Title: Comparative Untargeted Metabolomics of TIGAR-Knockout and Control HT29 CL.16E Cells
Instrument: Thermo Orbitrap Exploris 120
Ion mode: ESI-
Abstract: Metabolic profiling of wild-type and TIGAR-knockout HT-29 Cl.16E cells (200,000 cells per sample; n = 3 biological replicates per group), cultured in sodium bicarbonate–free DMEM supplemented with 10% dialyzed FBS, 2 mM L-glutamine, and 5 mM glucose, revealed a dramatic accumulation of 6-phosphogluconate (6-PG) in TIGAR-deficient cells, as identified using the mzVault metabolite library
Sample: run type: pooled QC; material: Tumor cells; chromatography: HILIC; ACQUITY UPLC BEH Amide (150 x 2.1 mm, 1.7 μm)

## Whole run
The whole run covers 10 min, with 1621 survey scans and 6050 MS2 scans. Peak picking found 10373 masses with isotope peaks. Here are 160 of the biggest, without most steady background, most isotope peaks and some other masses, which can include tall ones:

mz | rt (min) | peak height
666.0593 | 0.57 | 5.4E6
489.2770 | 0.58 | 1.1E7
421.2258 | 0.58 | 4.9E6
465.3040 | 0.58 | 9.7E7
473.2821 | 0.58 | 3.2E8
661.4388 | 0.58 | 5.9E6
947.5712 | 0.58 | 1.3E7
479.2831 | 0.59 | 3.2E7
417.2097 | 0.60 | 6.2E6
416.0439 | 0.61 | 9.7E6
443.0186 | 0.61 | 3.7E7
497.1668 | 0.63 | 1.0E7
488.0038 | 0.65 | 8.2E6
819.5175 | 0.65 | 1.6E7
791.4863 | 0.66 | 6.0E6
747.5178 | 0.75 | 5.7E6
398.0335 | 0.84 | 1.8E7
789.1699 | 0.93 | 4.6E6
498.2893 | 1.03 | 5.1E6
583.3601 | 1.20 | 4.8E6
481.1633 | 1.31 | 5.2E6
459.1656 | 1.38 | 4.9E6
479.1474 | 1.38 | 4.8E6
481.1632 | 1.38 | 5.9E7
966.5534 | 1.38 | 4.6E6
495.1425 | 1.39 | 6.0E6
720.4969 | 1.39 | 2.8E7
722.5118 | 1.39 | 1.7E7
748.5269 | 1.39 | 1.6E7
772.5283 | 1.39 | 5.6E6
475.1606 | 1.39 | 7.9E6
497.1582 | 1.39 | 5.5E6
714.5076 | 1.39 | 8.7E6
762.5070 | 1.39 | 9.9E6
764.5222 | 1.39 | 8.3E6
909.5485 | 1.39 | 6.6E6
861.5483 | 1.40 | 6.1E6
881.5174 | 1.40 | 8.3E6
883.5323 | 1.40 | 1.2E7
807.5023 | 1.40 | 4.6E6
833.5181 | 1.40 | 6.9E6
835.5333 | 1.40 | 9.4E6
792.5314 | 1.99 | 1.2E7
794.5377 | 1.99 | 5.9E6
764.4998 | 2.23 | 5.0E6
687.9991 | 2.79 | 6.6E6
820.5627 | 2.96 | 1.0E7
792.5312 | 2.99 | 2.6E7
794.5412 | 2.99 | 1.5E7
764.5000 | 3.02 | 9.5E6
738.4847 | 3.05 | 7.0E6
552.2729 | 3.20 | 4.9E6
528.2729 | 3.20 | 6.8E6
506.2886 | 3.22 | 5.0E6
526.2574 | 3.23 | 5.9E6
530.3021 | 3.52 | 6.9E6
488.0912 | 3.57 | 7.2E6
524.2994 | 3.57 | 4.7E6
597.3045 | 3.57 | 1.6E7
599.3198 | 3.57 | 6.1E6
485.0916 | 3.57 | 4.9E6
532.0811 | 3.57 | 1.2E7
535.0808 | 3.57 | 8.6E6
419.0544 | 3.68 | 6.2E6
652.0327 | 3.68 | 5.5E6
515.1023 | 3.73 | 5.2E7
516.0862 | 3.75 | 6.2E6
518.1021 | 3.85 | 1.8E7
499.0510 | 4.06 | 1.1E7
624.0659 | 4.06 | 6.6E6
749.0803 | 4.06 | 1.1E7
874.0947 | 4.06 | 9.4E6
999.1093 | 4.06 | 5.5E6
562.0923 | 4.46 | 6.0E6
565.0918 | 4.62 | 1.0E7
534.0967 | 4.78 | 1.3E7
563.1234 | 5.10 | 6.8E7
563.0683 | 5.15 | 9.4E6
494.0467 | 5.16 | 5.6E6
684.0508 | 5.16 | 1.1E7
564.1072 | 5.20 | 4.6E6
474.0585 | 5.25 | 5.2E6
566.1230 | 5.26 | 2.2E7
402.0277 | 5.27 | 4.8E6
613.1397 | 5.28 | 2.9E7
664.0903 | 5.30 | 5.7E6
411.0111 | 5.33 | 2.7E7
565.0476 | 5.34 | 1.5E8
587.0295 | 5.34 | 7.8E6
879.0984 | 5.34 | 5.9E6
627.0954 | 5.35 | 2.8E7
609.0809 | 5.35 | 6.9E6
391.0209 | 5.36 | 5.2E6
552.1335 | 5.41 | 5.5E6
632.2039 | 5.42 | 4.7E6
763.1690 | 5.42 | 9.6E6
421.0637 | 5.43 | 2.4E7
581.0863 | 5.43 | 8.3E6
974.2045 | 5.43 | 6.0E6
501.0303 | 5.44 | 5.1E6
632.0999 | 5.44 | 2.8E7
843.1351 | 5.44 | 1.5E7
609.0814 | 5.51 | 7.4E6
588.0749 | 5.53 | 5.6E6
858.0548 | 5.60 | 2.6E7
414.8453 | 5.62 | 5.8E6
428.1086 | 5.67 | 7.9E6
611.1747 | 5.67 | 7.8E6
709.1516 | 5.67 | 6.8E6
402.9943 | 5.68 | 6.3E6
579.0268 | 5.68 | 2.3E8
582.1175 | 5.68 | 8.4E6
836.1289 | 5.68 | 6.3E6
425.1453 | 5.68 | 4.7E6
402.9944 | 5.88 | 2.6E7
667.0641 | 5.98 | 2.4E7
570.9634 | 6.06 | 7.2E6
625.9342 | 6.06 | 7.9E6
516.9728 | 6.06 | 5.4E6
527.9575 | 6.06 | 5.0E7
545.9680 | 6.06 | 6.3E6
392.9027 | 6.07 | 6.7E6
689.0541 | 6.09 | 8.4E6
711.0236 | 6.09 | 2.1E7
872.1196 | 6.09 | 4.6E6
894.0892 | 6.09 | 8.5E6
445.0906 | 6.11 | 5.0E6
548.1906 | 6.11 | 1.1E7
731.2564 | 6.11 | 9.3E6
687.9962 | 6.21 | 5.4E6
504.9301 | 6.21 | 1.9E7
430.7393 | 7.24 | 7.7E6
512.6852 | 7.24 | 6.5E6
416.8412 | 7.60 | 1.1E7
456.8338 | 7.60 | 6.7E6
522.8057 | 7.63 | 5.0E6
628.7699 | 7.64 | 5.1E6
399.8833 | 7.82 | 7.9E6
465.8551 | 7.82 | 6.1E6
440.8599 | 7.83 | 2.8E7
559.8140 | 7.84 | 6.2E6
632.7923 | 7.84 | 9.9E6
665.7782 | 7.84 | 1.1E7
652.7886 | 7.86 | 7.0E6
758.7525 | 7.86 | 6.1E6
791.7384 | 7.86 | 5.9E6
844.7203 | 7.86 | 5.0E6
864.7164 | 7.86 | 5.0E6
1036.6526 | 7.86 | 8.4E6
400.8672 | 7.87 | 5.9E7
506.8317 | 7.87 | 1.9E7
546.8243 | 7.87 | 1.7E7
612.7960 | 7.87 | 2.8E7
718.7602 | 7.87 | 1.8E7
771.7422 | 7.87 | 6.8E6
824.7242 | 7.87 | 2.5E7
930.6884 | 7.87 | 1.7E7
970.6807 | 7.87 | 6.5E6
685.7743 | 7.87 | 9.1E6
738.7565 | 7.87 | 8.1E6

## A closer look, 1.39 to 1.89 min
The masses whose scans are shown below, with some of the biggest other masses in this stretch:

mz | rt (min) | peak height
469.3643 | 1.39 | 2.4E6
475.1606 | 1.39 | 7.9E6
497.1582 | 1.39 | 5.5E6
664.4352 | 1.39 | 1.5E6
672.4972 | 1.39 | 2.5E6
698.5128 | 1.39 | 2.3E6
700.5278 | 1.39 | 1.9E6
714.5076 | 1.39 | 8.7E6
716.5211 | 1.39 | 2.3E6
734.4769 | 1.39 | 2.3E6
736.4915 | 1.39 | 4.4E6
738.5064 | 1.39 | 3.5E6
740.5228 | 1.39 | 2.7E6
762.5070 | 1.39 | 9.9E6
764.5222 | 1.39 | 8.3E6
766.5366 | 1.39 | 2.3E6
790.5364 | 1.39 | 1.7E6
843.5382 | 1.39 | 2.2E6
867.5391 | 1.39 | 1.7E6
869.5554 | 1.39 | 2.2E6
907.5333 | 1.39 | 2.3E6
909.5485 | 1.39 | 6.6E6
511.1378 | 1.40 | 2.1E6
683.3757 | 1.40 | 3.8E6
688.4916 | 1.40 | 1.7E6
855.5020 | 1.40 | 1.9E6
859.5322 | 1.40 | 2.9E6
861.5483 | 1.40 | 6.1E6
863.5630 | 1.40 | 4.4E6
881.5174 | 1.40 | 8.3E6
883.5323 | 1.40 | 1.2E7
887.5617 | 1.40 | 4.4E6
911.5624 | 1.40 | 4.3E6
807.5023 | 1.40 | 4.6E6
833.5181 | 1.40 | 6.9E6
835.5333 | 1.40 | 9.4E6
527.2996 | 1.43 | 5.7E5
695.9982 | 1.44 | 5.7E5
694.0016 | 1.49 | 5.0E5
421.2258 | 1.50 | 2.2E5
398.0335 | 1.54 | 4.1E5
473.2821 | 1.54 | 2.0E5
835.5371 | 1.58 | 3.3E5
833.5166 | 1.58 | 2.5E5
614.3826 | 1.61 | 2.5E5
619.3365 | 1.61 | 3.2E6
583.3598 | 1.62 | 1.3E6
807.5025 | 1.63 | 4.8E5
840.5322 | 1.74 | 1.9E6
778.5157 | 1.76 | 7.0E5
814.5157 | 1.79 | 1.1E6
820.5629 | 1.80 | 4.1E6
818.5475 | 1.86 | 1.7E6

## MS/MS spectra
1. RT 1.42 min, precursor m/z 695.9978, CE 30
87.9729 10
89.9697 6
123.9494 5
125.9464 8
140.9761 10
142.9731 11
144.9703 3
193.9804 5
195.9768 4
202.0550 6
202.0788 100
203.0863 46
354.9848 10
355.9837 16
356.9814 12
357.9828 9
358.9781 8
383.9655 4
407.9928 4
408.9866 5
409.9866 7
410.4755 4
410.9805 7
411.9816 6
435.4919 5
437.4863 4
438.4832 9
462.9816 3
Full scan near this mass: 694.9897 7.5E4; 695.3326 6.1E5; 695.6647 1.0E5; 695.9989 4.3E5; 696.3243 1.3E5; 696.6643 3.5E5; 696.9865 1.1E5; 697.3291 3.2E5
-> Likely inorganic or metal-containing ion. The spectrum may be mixed.

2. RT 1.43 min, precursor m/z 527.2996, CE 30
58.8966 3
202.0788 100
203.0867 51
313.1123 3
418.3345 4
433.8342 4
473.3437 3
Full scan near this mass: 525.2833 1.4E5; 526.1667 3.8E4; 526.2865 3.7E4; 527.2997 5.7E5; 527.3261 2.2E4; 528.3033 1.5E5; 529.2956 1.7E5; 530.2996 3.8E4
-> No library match. Formula candidates: C24H48O10P-, score 0.38.

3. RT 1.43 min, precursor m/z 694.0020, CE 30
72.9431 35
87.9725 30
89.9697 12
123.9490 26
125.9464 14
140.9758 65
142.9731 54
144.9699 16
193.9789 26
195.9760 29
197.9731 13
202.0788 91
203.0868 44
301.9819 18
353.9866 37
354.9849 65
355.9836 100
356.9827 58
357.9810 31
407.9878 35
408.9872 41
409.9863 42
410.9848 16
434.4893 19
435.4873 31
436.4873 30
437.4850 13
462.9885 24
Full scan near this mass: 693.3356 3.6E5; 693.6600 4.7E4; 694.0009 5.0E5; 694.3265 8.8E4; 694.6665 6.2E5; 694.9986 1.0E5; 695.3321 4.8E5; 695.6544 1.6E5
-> Likely inorganic or metal-containing ion. The spectrum may be mixed.

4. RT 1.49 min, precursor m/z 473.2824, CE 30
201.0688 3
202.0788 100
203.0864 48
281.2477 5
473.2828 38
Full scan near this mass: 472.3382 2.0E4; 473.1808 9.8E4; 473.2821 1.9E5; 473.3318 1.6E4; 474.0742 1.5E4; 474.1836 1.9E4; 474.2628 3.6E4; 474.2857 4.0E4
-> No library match. Formula candidates: C28H42O4P-, score 0.37.

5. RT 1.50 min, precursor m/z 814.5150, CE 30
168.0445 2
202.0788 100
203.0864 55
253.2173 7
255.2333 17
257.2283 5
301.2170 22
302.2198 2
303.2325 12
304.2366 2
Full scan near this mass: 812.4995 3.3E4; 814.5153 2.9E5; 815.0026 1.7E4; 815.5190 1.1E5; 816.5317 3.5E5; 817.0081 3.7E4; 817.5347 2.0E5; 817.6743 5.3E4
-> Tentative composition C42H79ClNNaO8P-. This ion alone may not settle the call.
Peak assignments:
  253.2173 C16H29O2-
  255.2333 C16H31O2-
  257.2283 C19H29-
  301.2170 C20H29O2-
  303.2325 C20H31O2-

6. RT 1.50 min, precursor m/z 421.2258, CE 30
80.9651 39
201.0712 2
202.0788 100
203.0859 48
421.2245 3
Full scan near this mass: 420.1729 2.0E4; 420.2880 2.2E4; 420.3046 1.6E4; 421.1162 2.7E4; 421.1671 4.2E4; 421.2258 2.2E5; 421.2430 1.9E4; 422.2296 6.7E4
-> The ion is C20H37O7S-.

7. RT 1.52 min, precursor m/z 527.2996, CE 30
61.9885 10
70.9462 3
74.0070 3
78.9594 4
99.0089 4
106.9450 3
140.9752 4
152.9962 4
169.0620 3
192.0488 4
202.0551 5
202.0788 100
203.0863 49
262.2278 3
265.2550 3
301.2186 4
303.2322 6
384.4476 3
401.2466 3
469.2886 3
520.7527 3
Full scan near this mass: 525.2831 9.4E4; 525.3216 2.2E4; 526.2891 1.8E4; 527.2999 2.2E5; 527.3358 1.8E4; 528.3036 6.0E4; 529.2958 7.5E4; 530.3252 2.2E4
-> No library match. Formula candidates: C25H44N4O6P-, score 0.42; C26H44ClN4O5-, score 0.09.

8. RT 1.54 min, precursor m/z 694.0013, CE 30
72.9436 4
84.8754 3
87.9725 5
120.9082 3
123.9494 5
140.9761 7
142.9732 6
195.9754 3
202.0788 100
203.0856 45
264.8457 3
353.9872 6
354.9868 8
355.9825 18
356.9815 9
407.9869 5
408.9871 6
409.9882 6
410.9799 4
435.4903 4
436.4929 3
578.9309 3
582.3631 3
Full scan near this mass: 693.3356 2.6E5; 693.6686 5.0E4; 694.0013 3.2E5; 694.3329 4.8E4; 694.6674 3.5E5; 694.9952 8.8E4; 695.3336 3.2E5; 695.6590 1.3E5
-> Likely inorganic or metal-containing ion. The spectrum may be mixed.

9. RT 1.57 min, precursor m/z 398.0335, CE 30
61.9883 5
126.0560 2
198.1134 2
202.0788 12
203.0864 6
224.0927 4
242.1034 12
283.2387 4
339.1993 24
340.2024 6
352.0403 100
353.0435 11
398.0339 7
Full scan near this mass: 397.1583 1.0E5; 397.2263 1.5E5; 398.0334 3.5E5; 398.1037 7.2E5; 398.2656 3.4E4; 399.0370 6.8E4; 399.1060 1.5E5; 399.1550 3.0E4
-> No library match. Formula candidates: C19H12NO7S-, score 0.16. The spectrum may be mixed.

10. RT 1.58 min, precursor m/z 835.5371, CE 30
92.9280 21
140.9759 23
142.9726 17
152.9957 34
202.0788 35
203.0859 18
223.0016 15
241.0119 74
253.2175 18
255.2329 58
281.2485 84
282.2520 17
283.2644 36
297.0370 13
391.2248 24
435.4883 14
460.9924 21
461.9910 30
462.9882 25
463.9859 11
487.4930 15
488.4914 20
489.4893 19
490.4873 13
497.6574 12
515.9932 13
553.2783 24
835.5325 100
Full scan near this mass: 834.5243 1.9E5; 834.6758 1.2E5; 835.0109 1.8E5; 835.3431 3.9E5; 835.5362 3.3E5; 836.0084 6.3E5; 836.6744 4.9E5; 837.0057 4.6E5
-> C43H80O13P-; most likely C43H81O13P as [M-H]-. No structure assigned. Likely class: Glycerophospholipids. A better scan would help confirm this. The spectrum may be mixed.
Peak assignments:
  152.9957 C3H6O5P-
  223.0016 C6H8O7P-
  241.0119 C6H10O8P-
  253.2175 C16H29O2-
  255.2329 C16H31O2-
  281.2485 C18H33O2-
  283.2644 C18H35O2-
  297.0370 C9H14O9P-
  391.2248 C19H36O6P-
  553.2783 C25H46O11P-
  835.5325 C43H80O13P- precursor

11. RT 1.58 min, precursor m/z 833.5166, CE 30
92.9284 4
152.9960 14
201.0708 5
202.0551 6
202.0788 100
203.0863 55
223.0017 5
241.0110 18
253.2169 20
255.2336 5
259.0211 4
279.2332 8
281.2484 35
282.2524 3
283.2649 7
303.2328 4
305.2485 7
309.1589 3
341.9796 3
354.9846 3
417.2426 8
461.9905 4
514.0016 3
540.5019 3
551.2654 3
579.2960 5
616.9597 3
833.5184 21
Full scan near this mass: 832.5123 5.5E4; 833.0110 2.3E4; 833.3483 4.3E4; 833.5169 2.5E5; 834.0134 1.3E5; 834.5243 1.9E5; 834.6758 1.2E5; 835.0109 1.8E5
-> Fragments are those of a phosphatidylinositol. Mass fits PI 16:1_18:1, C43H79O13P, as [M-H]-.
Peak assignments:
  152.9960 C3H6O5P-
  223.0017 C6H8O7P-
  241.0110 C6H10O8P-
  253.2169 C16H29O2-
  255.2336 C16H31O2-
  279.2332 C18H31O2-
  281.2484 C18H33O2-
  283.2649 C18H35O2-
  303.2328 C20H31O2-
  305.2485 C20H33O2-
  579.2960 C27H48O11P-
  833.5184 C43H78O13P- precursor

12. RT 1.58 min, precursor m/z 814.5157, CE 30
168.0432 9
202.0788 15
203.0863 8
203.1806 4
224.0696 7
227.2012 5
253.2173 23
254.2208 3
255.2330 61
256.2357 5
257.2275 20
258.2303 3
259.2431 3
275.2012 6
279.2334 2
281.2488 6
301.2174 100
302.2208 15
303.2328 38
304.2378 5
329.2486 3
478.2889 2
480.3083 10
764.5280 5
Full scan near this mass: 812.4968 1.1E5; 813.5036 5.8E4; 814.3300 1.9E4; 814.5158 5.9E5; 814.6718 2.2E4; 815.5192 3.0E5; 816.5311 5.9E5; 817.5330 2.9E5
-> Tentative composition C42H79ClNNaO8P-. This ion alone may not settle the call.
Peak assignments:
  203.1806 C15H23-
  227.2012 C14H27O2-
  253.2173 C16H29O2-
  255.2330 C16H31O2-
  257.2275 C19H29-
  275.2012 C18H27O2-
  281.2488 C18H33O2-
  301.2174 C20H29O2-
  303.2328 C20H31O2-

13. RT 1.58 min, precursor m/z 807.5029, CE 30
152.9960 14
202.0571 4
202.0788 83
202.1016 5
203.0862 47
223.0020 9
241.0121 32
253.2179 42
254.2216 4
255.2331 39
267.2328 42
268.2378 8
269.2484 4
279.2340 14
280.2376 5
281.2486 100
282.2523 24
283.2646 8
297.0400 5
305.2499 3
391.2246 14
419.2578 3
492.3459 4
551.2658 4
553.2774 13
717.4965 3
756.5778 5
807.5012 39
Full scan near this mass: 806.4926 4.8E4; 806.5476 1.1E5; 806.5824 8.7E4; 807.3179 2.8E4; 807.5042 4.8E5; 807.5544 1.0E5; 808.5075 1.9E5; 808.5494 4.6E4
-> Lipid: PI 16:0_16:1 (C41H77O13P, [M-H]-).
Peak assignments:
  152.9960 C3H6O5P-
  223.0020 C6H8O7P-
  241.0121 C6H10O8P-
  253.2179 C16H29O2-
  255.2331 C16H31O2-
  267.2328 C17H31O2-
  269.2484 C17H33O2-
  279.2340 C18H31O2-
  281.2486 C18H33O2-
  283.2646 C18H35O2-
  297.0400 C16H9O6-
  391.2246 C19H36O6P-
  553.2774 C25H46O11P-
  807.5012 C41H76O13P- precursor

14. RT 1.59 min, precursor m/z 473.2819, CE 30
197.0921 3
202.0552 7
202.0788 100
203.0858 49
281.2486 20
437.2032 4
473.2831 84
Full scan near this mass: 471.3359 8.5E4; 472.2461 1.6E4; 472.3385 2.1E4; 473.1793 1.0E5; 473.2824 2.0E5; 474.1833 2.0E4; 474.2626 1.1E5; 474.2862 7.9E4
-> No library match. Formula candidates: C28H42O4P-, score 0.31.

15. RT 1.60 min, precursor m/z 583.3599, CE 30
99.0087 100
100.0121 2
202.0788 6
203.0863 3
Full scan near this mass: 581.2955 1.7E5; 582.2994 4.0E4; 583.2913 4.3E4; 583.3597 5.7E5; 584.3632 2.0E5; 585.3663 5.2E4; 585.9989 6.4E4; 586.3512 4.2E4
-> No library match. Formula candidates: C28H56O10P-, score 0.42; C30H51N2O9-, score 0.30.

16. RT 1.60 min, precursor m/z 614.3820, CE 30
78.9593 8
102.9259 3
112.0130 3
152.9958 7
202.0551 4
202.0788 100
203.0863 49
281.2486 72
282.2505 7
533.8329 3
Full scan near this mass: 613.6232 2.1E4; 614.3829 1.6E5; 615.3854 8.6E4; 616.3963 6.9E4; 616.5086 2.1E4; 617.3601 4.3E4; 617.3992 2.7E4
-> Formula C32H58NO8P ([M-H]-), rings plus double bonds: 5. No structure assigned.
Peak assignments:
  78.9593 O3P-
  152.9958 C3H6O5P-
  281.2486 C18H33O2-

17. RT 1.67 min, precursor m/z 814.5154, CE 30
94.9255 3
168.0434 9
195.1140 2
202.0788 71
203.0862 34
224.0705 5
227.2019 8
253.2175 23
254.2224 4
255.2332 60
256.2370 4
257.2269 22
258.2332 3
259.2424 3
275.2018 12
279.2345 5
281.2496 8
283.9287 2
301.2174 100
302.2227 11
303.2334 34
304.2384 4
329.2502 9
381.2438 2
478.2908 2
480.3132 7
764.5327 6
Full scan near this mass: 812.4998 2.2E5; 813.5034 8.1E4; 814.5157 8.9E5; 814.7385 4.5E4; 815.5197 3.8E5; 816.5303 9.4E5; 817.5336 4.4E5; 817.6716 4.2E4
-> Tentative composition C42H79ClNNaO8P-. This ion alone may not settle the call.
Peak assignments:
  227.2019 C14H27O2-
  253.2175 C16H29O2-
  255.2332 C16H31O2-
  257.2269 C19H29-
  275.2018 C18H27O2-
  281.2496 C18H33O2-
  301.2174 C20H29O2-
  303.2334 C20H31O2-

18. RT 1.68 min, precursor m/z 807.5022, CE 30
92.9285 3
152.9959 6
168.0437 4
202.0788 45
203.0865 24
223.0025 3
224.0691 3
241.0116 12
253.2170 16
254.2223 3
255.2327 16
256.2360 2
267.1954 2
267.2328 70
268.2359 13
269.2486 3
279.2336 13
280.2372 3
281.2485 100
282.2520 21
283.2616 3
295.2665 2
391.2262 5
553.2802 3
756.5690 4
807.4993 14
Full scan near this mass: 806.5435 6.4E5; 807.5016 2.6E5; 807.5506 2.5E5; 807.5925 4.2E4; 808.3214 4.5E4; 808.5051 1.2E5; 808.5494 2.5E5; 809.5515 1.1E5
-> [M-H]- of PI 32:1, C41H77O13P.
Peak assignments:
  152.9959 C3H6O5P-
  241.0116 C6H10O8P-
  253.2170 C16H29O2-
  255.2327 C16H31O2-
  267.2328 C17H31O2-
  279.2336 C18H31O2-
  281.2485 C18H33O2-
  807.4993 C41H76O13P- precursor

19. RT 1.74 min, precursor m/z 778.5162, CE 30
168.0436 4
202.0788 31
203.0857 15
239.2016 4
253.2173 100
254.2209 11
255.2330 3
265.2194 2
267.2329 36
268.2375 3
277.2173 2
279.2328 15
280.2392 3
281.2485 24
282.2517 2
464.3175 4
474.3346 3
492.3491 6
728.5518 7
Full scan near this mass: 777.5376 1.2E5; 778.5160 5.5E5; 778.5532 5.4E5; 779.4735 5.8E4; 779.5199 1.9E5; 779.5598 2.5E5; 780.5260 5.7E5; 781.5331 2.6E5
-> Tentative composition C41H78ClNO8P-.
Peak assignments:
  239.2016 C15H27O2-
  253.2173 C16H29O2-
  267.2329 C17H31O2-
  279.2328 C18H31O2-
  281.2485 C18H33O2-

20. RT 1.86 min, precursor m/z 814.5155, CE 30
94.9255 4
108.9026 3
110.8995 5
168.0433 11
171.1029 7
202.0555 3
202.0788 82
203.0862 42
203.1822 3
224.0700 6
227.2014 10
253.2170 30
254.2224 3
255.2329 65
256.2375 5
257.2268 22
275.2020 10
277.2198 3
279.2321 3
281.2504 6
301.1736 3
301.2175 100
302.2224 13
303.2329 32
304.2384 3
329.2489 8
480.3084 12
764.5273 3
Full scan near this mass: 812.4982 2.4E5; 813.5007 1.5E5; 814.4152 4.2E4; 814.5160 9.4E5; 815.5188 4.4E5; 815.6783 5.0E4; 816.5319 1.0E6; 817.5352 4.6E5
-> Tentative composition C42H79ClNNaO8P-. This ion alone may not settle the call.
Peak assignments:
  171.1029 C9H15O3-
  227.2014 C14H27O2-
  253.2170 C16H29O2-
  255.2329 C16H31O2-
  257.2268 C19H29-
  275.2020 C18H27O2-
  301.2175 C20H29O2-
  303.2329 C20H31O2-
  329.2489 C22H33O2-

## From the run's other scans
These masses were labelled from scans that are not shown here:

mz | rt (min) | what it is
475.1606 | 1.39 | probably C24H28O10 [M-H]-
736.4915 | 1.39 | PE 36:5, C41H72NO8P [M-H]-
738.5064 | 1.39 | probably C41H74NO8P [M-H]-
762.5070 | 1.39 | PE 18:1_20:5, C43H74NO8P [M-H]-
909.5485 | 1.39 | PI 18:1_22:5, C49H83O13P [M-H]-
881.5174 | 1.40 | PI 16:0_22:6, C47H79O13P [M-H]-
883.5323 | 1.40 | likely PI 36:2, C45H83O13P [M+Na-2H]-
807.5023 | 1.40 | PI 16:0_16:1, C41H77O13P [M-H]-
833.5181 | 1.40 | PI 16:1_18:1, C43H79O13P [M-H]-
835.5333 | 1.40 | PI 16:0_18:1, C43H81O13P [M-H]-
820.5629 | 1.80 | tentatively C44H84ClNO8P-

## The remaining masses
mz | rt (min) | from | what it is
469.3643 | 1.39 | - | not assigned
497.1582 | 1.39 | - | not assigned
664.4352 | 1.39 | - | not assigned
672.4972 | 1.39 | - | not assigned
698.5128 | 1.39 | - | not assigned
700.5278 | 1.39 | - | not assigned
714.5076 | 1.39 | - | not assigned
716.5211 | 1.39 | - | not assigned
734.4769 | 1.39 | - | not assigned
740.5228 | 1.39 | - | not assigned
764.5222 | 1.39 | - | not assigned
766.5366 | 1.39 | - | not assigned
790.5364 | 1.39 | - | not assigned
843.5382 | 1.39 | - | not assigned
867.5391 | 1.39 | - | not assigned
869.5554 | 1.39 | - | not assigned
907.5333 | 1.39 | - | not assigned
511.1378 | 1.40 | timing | probably [M+Cl]- of the molecule that gives 475.1606 (C24H28O10)
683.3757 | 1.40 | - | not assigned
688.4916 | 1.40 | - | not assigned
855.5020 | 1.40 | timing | probably [M+Na-2H]- of the molecule that gives 833.5181 (PI 16:1_18:1)
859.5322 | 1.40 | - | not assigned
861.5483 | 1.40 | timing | probably [M-H]- of the molecule that gives 883.5323 (likely PI 36:2)
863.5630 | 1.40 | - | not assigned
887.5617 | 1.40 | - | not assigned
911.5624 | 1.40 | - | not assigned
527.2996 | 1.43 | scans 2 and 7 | not assigned
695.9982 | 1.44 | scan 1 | probably an inorganic or metal-containing ion
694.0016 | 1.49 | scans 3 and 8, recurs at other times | probably an inorganic or metal-containing ion (perhaps background, or a peak's tail)
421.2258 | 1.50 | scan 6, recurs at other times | probably C20H37O7S- (perhaps background, or a peak's tail)
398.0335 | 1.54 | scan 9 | not assigned
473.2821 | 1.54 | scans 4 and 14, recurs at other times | not assigned (perhaps background, or a peak's tail)
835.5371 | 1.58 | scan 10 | probably C43H81O13P [M-H]- (the spectrum may be mixed)
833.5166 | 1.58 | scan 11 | PI 16:1_18:1, C43H79O13P [M-H]-
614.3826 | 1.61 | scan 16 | probably C32H58NO8P [M-H]-
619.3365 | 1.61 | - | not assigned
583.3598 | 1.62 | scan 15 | not assigned
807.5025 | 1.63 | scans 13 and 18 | PI 16:0_16:1, C41H77O13P [M-H]-
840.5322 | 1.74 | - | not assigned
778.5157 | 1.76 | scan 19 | tentatively C41H78ClNO8P-
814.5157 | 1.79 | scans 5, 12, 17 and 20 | tentatively C42H79ClNNaO8P-
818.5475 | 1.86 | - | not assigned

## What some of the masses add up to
- At 1.39 min, 2 masses probably come from one molecule, C24H28O10: 475.1606 [M-H]- and 511.1378 [M+Cl]-.
- At 1.40 min, 2 masses probably come from one molecule, likely PI 36:2 (C45H83O13P): 883.5323 [M+Na-2H]- and 861.5483 [M-H]-.
- At 1.40 min, 2 masses probably come from one molecule, PI 16:1_18:1 (C43H79O13P): 833.5181 [M-H]- and 855.5020 [M+Na-2H]-.